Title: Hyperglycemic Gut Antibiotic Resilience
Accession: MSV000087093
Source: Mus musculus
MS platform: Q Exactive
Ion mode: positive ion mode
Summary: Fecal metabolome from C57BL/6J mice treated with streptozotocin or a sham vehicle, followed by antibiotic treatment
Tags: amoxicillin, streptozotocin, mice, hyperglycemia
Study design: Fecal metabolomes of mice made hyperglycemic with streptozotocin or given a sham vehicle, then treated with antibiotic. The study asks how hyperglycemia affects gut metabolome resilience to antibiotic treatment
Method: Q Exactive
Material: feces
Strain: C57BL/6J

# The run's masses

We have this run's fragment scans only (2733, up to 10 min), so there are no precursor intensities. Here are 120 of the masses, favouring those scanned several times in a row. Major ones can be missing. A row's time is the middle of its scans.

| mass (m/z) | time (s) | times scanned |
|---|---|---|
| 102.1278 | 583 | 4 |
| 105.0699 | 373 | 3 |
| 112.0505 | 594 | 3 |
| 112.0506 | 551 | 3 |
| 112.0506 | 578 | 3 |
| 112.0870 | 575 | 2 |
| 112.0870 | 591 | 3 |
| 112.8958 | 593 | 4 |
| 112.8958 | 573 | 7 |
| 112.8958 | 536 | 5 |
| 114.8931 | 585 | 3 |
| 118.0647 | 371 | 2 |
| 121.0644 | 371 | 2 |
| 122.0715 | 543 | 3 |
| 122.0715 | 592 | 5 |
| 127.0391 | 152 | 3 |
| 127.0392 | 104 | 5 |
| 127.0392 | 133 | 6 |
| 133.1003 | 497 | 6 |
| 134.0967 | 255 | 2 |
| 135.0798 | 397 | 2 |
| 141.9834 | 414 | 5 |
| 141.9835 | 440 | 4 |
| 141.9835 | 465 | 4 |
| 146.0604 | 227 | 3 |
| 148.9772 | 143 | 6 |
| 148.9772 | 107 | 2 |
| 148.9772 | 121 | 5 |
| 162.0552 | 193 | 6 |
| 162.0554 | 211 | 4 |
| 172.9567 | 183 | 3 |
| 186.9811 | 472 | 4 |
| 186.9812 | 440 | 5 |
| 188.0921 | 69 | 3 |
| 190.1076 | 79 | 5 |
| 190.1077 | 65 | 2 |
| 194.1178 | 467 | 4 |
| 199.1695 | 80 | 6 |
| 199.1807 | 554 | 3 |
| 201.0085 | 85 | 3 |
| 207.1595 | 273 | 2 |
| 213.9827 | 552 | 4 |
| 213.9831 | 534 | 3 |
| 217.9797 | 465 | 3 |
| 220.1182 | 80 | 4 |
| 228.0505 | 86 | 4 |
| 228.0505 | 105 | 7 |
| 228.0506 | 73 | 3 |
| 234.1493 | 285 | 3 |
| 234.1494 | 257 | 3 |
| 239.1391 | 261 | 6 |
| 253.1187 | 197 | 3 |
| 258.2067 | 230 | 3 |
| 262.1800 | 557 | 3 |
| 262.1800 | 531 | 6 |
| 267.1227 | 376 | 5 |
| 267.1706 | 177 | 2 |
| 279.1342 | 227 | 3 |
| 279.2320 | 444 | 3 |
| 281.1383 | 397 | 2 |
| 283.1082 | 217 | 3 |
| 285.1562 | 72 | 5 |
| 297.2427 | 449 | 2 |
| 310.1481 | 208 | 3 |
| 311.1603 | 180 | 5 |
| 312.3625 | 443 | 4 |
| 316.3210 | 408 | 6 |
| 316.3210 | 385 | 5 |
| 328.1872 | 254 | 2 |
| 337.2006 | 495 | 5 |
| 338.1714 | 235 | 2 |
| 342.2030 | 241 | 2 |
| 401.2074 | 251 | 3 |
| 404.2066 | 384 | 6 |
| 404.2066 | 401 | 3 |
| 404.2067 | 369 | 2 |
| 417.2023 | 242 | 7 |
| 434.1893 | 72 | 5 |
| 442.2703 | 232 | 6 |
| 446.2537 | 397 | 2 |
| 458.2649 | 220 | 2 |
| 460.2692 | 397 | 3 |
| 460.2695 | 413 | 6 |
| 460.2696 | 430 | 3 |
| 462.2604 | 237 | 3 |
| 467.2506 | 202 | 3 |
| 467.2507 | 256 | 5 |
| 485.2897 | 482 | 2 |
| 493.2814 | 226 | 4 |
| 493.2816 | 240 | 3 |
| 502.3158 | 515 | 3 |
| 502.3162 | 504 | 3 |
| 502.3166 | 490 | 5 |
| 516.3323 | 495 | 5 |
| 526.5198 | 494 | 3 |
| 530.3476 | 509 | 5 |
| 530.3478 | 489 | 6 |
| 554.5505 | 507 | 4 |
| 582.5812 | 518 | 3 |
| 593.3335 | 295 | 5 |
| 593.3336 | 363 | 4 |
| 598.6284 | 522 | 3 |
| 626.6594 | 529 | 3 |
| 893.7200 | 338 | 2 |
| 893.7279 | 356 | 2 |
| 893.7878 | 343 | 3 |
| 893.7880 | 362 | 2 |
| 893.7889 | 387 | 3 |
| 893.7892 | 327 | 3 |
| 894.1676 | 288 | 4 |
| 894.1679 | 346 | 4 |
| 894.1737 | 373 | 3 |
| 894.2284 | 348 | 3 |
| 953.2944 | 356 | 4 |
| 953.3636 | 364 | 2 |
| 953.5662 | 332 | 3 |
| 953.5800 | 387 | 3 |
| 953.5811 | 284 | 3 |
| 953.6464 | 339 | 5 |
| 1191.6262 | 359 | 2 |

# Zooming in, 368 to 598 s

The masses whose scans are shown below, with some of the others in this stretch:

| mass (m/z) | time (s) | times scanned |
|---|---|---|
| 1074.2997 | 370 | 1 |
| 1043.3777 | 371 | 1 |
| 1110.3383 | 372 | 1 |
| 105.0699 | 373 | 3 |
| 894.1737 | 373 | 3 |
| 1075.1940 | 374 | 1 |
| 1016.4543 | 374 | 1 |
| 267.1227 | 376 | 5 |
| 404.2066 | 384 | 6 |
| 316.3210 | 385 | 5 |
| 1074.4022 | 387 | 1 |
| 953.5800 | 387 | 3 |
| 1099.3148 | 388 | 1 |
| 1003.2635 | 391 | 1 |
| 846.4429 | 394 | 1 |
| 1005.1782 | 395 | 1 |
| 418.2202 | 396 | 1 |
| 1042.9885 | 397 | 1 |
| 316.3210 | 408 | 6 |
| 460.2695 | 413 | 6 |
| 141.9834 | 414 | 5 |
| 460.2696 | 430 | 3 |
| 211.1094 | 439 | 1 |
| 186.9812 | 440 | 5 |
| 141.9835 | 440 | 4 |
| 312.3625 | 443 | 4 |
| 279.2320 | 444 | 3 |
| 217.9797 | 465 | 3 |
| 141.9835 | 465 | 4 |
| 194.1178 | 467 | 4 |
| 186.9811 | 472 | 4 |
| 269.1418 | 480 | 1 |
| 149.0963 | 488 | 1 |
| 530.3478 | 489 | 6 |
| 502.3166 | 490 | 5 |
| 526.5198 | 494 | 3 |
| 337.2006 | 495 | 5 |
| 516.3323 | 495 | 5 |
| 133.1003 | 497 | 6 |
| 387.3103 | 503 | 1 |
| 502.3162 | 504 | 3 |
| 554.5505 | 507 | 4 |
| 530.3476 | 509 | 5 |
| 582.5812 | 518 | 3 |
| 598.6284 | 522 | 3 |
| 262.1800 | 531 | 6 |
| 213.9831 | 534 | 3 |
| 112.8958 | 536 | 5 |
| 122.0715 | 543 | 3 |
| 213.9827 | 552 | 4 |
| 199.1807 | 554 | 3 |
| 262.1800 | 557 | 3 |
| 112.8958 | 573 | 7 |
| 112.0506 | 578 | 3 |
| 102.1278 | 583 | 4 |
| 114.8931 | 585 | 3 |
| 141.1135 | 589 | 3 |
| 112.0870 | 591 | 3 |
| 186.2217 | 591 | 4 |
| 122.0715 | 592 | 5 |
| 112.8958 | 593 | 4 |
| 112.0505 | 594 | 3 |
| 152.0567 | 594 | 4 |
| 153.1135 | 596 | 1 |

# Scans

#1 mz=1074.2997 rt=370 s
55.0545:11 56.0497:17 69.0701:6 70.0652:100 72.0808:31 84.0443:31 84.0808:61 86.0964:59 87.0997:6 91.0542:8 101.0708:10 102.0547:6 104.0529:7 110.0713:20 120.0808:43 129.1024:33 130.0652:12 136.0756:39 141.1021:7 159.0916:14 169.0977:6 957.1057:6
Small ions: 169.0977 C8H13N2O2+, 159.0916 C10H11N2+, 141.1021 C7H13N2O+, 130.0652 C9H8N+, 110.0713 C5H8N3+, 102.0547 C4H8NO2+, 101.0708 C4H9N2O+, 91.0542 C7H7+, 86.0964 C5H12N+, 84.0808 C5H10N+, 84.0443 C4H6NO+, 72.0808 C4H10N+, 70.0652 C4H8N+, 69.0701 C5H9+, 56.0497 C3H6N+, 55.0545 C4H7+. Possible markers: 110.0713 (histidine immonium), 86.0964 (leucine or isoleucine immonium), 84.0808 (lysine or pipecolate immonium).

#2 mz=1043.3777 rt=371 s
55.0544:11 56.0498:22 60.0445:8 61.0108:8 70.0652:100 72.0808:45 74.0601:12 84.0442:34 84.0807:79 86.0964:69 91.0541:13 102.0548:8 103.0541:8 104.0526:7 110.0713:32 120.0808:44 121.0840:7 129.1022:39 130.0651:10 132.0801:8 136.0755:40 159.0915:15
Small ions: 159.0915 C10H11N2+, 130.0651 C9H8N+, 110.0713 C5H8N3+, 103.0541 C8H7+, 102.0548 C4H8NO2+, 91.0541 C7H7+, 86.0964 C5H12N+, 84.0807 C5H10N+, 84.0442 C4H6NO+, 74.0601 C3H8NO+, 72.0808 C4H10N+, 70.0652 C4H8N+, 60.0445 C2H6NO+, 56.0498 C3H6N+, 55.0544 C4H7+. Possible markers: 110.0713 (histidine immonium), 86.0964 (leucine or isoleucine immonium), 84.0807 (lysine or pipecolate immonium).

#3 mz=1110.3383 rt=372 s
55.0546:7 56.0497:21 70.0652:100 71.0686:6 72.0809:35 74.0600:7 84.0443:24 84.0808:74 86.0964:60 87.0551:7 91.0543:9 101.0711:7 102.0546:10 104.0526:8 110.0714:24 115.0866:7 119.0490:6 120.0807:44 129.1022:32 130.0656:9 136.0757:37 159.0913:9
Small ions: 159.0913 C10H11N2+, 130.0656 C9H8N+, 115.0866 C5H11N2O+, 110.0714 C5H8N3+, 102.0546 C4H8NO2+, 101.0711 C4H9N2O+, 91.0543 C7H7+, 87.0551 C3H7N2O+, 86.0964 C5H12N+, 84.0808 C5H10N+, 84.0443 C4H6NO+, 74.0600 C3H8NO+, 72.0809 C4H10N+, 70.0652 C4H8N+, 56.0497 C3H6N+, 55.0546 C4H7+. Possible markers: 110.0714 (histidine immonium), 86.0964 (leucine or isoleucine immonium), 84.0808 (lysine or pipecolate immonium).

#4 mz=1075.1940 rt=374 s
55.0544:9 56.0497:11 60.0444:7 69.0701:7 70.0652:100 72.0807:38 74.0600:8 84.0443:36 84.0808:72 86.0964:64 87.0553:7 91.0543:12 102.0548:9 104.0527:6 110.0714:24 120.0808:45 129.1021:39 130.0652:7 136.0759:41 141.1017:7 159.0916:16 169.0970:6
Small ions: 169.0970 C8H13N2O2+, 159.0916 C10H11N2+, 130.0652 C9H8N+, 110.0714 C5H8N3+, 102.0548 C4H8NO2+, 91.0543 C7H7+, 87.0553 C3H7N2O+, 86.0964 C5H12N+, 84.0808 C5H10N+, 84.0443 C4H6NO+, 74.0600 C3H8NO+, 72.0807 C4H10N+, 70.0652 C4H8N+, 69.0701 C5H9+, 60.0444 C2H6NO+, 56.0497 C3H6N+, 55.0544 C4H7+. Possible markers: 159.0916 (tryptophan immonium), 110.0714 (histidine immonium), 86.0964 (leucine or isoleucine immonium).

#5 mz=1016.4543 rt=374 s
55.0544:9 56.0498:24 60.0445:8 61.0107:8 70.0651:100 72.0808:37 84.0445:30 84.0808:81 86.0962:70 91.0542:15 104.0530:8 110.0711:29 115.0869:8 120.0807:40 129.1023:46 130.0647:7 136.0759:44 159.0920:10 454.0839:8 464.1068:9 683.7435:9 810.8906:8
Small ions: 159.0920 C10H11N2+, 130.0647 C9H8N+, 115.0869 C5H11N2O+, 110.0711 C5H8N3+, 91.0542 C7H7+, 86.0962 C5H12N+, 84.0808 C5H10N+, 84.0445 C4H6NO+, 72.0808 C4H10N+, 70.0651 C4H8N+, 60.0445 C2H6NO+, 56.0498 C3H6N+, 55.0544 C4H7+. Possible markers: 110.0711 (histidine immonium), 86.0962 (leucine or isoleucine immonium), 84.0808 (lysine or pipecolate immonium).

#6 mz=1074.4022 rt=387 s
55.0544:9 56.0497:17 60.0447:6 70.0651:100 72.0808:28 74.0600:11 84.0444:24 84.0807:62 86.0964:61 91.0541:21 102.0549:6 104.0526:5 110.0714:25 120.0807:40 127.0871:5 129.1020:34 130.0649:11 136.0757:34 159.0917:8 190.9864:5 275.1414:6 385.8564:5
Small ions: 159.0917 C10H11N2+, 130.0649 C9H8N+, 127.0871 C6H11N2O+, 110.0714 C5H8N3+, 102.0549 C4H8NO2+, 91.0541 C7H7+, 86.0964 C5H12N+, 84.0807 C5H10N+, 84.0444 C4H6NO+, 74.0600 C3H8NO+, 72.0808 C4H10N+, 70.0651 C4H8N+, 60.0447 C2H6NO+, 56.0497 C3H6N+, 55.0544 C4H7+. Possible markers: 110.0714 (histidine immonium), 91.0541 (benzyl or tropylium), 86.0964 (leucine or isoleucine immonium).

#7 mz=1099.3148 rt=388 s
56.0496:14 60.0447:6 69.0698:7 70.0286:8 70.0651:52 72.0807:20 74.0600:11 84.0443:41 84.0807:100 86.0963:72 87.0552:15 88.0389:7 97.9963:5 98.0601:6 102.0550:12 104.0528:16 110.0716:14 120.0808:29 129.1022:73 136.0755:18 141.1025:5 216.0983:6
Small ions: 141.1025 C7H13N2O+, 110.0716 C5H8N3+, 102.0550 C4H8NO2+, 98.0601 C5H8NO+, 88.0389 C3H6NO2+, 87.0552 C3H7N2O+, 86.0963 C5H12N+, 84.0807 C5H10N+, 84.0443 C4H6NO+, 74.0600 C3H8NO+, 72.0807 C4H10N+, 70.0651 C4H8N+, 70.0286 C3H4NO+, 69.0698 C5H9+, 60.0447 C2H6NO+, 56.0496 C3H6N+. Possible markers: 86.0963 (leucine or isoleucine immonium), 84.0807 (lysine or pipecolate immonium), 84.0443 (glutamate or glutamine fragment).

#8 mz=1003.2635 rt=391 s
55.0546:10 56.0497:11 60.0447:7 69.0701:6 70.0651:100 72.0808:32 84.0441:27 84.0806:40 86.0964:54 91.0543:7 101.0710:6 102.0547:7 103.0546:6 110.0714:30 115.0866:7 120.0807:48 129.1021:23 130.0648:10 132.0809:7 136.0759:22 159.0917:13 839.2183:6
Small ions: 159.0917 C10H11N2+, 132.0809 C9H10N+, 130.0648 C9H8N+, 115.0866 C5H11N2O+, 110.0714 C5H8N3+, 103.0546 C8H7+, 102.0547 C4H8NO2+, 101.0710 C4H9N2O+, 91.0543 C7H7+, 86.0964 C5H12N+, 84.0806 C5H10N+, 84.0441 C4H6NO+, 72.0808 C4H10N+, 70.0651 C4H8N+, 69.0701 C5H9+, 60.0447 C2H6NO+, 56.0497 C3H6N+, 55.0546 C4H7+. Possible markers: 110.0714 (histidine immonium), 86.0964 (leucine or isoleucine immonium), 84.0806 (lysine or pipecolate immonium).

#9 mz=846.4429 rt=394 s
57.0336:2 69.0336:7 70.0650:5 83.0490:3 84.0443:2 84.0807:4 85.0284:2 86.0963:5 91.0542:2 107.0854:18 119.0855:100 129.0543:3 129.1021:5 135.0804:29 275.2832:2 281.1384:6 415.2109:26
Small ions: 135.0804 C9H11O+, 119.0855 C9H11+, 107.0854 C8H11+, 86.0963 C5H12N+, 69.0336 C4H5O+.

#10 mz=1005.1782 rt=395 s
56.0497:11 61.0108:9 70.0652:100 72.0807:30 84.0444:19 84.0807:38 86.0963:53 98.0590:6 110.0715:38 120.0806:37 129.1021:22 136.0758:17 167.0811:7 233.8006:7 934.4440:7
Small ions: 110.0715 C5H8N3+, 86.0963 C5H12N+, 84.0807 C5H10N+, 84.0444 C4H6NO+, 72.0807 C4H10N+, 70.0652 C4H8N+, 56.0497 C3H6N+. Possible markers: 110.0715 (histidine immonium), 86.0963 (leucine or isoleucine immonium), 84.0807 (lysine or pipecolate immonium).

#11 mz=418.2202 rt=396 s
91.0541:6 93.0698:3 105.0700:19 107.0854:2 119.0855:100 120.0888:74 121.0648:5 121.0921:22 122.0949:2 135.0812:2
Small ions: 121.0648 C8H9O+, 119.0855 C9H11+, 105.0700 C8H9+, 91.0541 C7H7+. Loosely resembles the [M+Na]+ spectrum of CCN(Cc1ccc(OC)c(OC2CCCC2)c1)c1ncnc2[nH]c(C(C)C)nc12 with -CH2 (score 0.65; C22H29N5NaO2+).

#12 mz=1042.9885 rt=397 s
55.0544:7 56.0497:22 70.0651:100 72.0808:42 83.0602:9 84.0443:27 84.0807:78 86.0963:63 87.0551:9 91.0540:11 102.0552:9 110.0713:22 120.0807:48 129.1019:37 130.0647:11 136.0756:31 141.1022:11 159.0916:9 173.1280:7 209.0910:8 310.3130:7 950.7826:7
Small ions: 159.0916 C10H11N2+, 141.1022 C7H13N2O+, 130.0647 C9H8N+, 110.0713 C5H8N3+, 102.0552 C4H8NO2+, 91.0540 C7H7+, 87.0551 C3H7N2O+, 86.0963 C5H12N+, 84.0807 C5H10N+, 84.0443 C4H6NO+, 83.0602 C4H7N2+, 72.0808 C4H10N+, 70.0651 C4H8N+, 56.0497 C3H6N+, 55.0544 C4H7+. Possible markers: 110.0713 (histidine immonium), 86.0963 (leucine or isoleucine immonium), 84.0807 (lysine or pipecolate immonium).

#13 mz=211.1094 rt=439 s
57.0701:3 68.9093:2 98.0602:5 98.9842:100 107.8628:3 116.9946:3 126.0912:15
Likely formula C8H19O4P ([M+H]+, ion C8H20O4P+). Estimated probability 0.98. Likely class: Organic phosphoric acids and derivatives.
Fragment ions: 98.9842 H4O4P+

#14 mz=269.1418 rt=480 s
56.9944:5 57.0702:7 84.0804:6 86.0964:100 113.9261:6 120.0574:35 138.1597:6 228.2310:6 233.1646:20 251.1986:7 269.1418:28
Likely formula C14H21ClN2O ([M+H]+, ion C14H22ClN2O+). Estimated probability 0.97.
Fragment ions: 269.1418 C14H22ClN2O+ (precursor); 233.1646 C14H21N2O+ loss of HCl; 120.0574 C5H11ClN+; 86.0964 C5H12N+; 84.0804 C5H10N+; 57.0702 C4H9+

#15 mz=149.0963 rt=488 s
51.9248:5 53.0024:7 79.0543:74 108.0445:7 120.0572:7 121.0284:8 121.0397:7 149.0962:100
Composition C10H13O+; not identified further. Estimated probability 1.00.
Fragment ions: 149.0962 C10H13O+ (precursor); 79.0543 C6H7+ loss of C4H6O; 53.0024 C3HO+ loss of C7H12
Possible structures for C10H12O [M+H]+ (probability): Butyrophenone, CCCC(=O)c1ccccc1, p=12%; Cuminaldehyde, CC(C)c1ccc(C=O)cc1, p=11%; 4'-Ethylacetophenone, CCc1ccc(C(C)=O)cc1, p=5%; something else, p=72%

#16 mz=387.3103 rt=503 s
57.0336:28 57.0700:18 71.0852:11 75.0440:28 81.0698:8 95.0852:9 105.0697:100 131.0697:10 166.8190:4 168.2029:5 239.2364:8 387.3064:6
Ion C22H43O5+; neutral C22H42O5, RDBE 2; structure open.
Fragment ions: 387.3064 C22H43O5+ (precursor); 239.2364 C16H31O+; 131.0697 C6H11O3+; 105.0697 C8H9+; 95.0852 C7H11+; 81.0698 C6H9+; 75.0440 C3H7O2+; 71.0852 C5H11+; 57.0700 C4H9+; 57.0336 C3H5O+

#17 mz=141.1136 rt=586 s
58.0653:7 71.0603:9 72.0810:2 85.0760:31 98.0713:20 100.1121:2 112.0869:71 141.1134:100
Level 2: Methenamine | C6H12N4 | [M+H]+ | C1N2CN3CN(C2)CN1C3. Class: Triazinanes.
Fragment ions: 141.1134 C6H13N4+ (precursor); 112.0869 C5H10N3+ loss of CH3N; 98.0713 C4H8N3+ loss of C2H5N; 85.0760 C4H9N2+ loss of C2H4N2; 71.0603 C3H7N2+ loss of C3H6N2; 58.0653 C3H8N+ loss of C3H5N3

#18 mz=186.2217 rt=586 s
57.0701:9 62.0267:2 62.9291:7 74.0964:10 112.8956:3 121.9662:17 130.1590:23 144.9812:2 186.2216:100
Composition C12H28N+; not identified further. Estimated probability 1.00. Likely class: Organonitrogen compounds.
Fragment ions: 186.2216 C12H28N+ (precursor); 130.1590 C8H20N+ loss of C4H8; 74.0964 C4H12N+; 57.0701 C4H9+

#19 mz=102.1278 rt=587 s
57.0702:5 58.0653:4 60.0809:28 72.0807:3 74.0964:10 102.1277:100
Composition C6H16N+; not identified further. Estimated probability 1.00. Likely class: Organonitrogen compounds.
Fragment ions: 102.1277 C6H16N+ (precursor); 74.0964 C4H12N+ loss of C2H4; 72.0807 C4H10N+ loss of C2H6; 60.0809 C3H10N+ loss of C3H6; 58.0653 C3H8N+ loss of C3H8; 57.0702 C4H9+ loss of C2H7N

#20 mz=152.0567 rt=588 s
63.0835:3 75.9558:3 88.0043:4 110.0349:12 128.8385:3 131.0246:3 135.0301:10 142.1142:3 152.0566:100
Composition C5H6N5O+; not identified further. Estimated probability 1.00.
Fragment ions: 152.0566 C5H6N5O+ (precursor); 135.0301 C5H3N4O+ loss of NH3; 110.0349 C4H4N3O+ loss of CH2N2

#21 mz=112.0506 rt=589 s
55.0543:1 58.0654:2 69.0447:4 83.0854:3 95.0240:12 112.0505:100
Likely formula C4H5N3O ([M+H]+, ion C4H6N3O+). Estimated probability 1.00.
Fragment ions: 112.0505 C4H6N3O+ (precursor); 95.0240 C4H3N2O+ loss of NH3; 69.0447 C3H5N2+ loss of HNCO
Possible structures for C4H5N3O [M+H]+ (probability): Cytosine, N=c1ccnc(O)[nH]1, p=11%; 4-methanimidoyl-1,3-dihydroimidazol-2-one, N=Cc1c[nH]c(=O)[nH]1, p=3%; Isocytosine, Nc1nc(=O)cc[nH]1, p=3%; something else, p=83%

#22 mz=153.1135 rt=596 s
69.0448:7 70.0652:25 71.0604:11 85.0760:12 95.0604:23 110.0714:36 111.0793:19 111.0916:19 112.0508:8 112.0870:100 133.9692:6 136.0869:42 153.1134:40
Best ion formula, uncertain: C7H13N4+. Estimated probability 0.84.
Fragment ions: 153.1134 C7H13N4+ (precursor); 112.0870 C5H10N3+ loss of C2H3N; 111.0916 C6H11N2+ loss of CH2N2; 110.0714 C5H8N3+ loss of C2H5N; 95.0604 C5H7N2+ loss of C2H6N2; 85.0760 C4H9N2+ loss of C3H4N2; 71.0604 C3H7N2+ loss of C4H6N2; 70.0652 C4H8N+ loss of C3H5N3; 69.0448 C3H5N2+ loss of C4H8N2

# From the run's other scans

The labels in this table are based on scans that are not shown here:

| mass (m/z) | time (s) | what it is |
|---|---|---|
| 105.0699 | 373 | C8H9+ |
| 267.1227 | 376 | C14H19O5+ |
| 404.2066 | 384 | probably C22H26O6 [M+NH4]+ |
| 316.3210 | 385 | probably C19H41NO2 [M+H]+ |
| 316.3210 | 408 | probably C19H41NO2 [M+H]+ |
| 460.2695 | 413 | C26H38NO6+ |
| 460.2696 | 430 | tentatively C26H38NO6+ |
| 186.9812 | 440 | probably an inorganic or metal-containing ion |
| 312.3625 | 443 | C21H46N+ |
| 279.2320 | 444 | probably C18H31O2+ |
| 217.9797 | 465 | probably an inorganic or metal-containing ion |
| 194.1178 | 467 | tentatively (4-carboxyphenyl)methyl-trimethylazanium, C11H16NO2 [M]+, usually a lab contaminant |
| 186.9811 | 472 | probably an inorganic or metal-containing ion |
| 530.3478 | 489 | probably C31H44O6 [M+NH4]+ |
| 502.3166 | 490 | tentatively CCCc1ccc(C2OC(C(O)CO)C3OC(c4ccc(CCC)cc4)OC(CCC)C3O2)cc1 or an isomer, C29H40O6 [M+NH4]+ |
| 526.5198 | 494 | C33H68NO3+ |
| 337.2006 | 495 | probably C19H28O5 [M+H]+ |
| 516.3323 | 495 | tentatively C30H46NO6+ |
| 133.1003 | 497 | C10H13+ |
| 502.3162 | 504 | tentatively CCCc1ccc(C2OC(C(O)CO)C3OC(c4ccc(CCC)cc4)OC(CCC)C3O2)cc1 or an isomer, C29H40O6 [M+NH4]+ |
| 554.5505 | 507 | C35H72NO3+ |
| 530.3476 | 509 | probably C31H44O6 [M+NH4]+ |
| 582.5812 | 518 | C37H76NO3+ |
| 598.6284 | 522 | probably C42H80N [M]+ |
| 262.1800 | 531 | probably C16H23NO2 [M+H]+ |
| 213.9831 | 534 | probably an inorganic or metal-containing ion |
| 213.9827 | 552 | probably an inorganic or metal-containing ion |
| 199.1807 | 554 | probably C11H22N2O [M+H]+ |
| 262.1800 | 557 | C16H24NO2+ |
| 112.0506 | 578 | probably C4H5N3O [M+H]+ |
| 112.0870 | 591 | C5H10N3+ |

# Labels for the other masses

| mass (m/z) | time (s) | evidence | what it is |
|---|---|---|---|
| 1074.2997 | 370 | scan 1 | not assigned |
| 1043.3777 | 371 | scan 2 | not assigned |
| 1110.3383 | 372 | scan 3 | not assigned |
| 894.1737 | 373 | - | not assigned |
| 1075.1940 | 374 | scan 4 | not assigned |
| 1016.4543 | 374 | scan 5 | not assigned |
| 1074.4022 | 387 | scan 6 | not assigned |
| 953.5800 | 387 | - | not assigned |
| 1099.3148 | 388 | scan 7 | not assigned |
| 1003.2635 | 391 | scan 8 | not assigned |
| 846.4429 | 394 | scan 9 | not assigned |
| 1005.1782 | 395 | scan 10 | not assigned |
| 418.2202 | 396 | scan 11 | not assigned |
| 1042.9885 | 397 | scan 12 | not assigned |
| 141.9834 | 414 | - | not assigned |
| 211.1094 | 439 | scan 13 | probably C8H19O4P [M+H]+ |
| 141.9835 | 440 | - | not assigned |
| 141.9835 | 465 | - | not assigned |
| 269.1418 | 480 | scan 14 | probably C14H21ClN2O [M+H]+ |
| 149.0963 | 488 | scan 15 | C10H13O+ |
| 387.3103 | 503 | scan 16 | C22H43O5+ |
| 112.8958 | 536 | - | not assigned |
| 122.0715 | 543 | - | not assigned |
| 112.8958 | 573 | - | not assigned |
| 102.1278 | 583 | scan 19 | C6H16N+ |
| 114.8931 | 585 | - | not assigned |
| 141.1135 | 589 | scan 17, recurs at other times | putatively Methenamine, C6H12N4 [M+H]+, usually a lab contaminant (perhaps background, or a peak's tail) |
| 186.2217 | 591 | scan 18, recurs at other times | C12H28N+ (perhaps background, or a peak's tail) |
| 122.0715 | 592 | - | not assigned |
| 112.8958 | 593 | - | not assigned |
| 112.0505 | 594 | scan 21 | probably C4H5N3O [M+H]+ |
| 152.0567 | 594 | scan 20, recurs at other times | C5H6N5O+ (perhaps background, or a peak's tail) |
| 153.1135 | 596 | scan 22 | tentatively C7H13N4+ |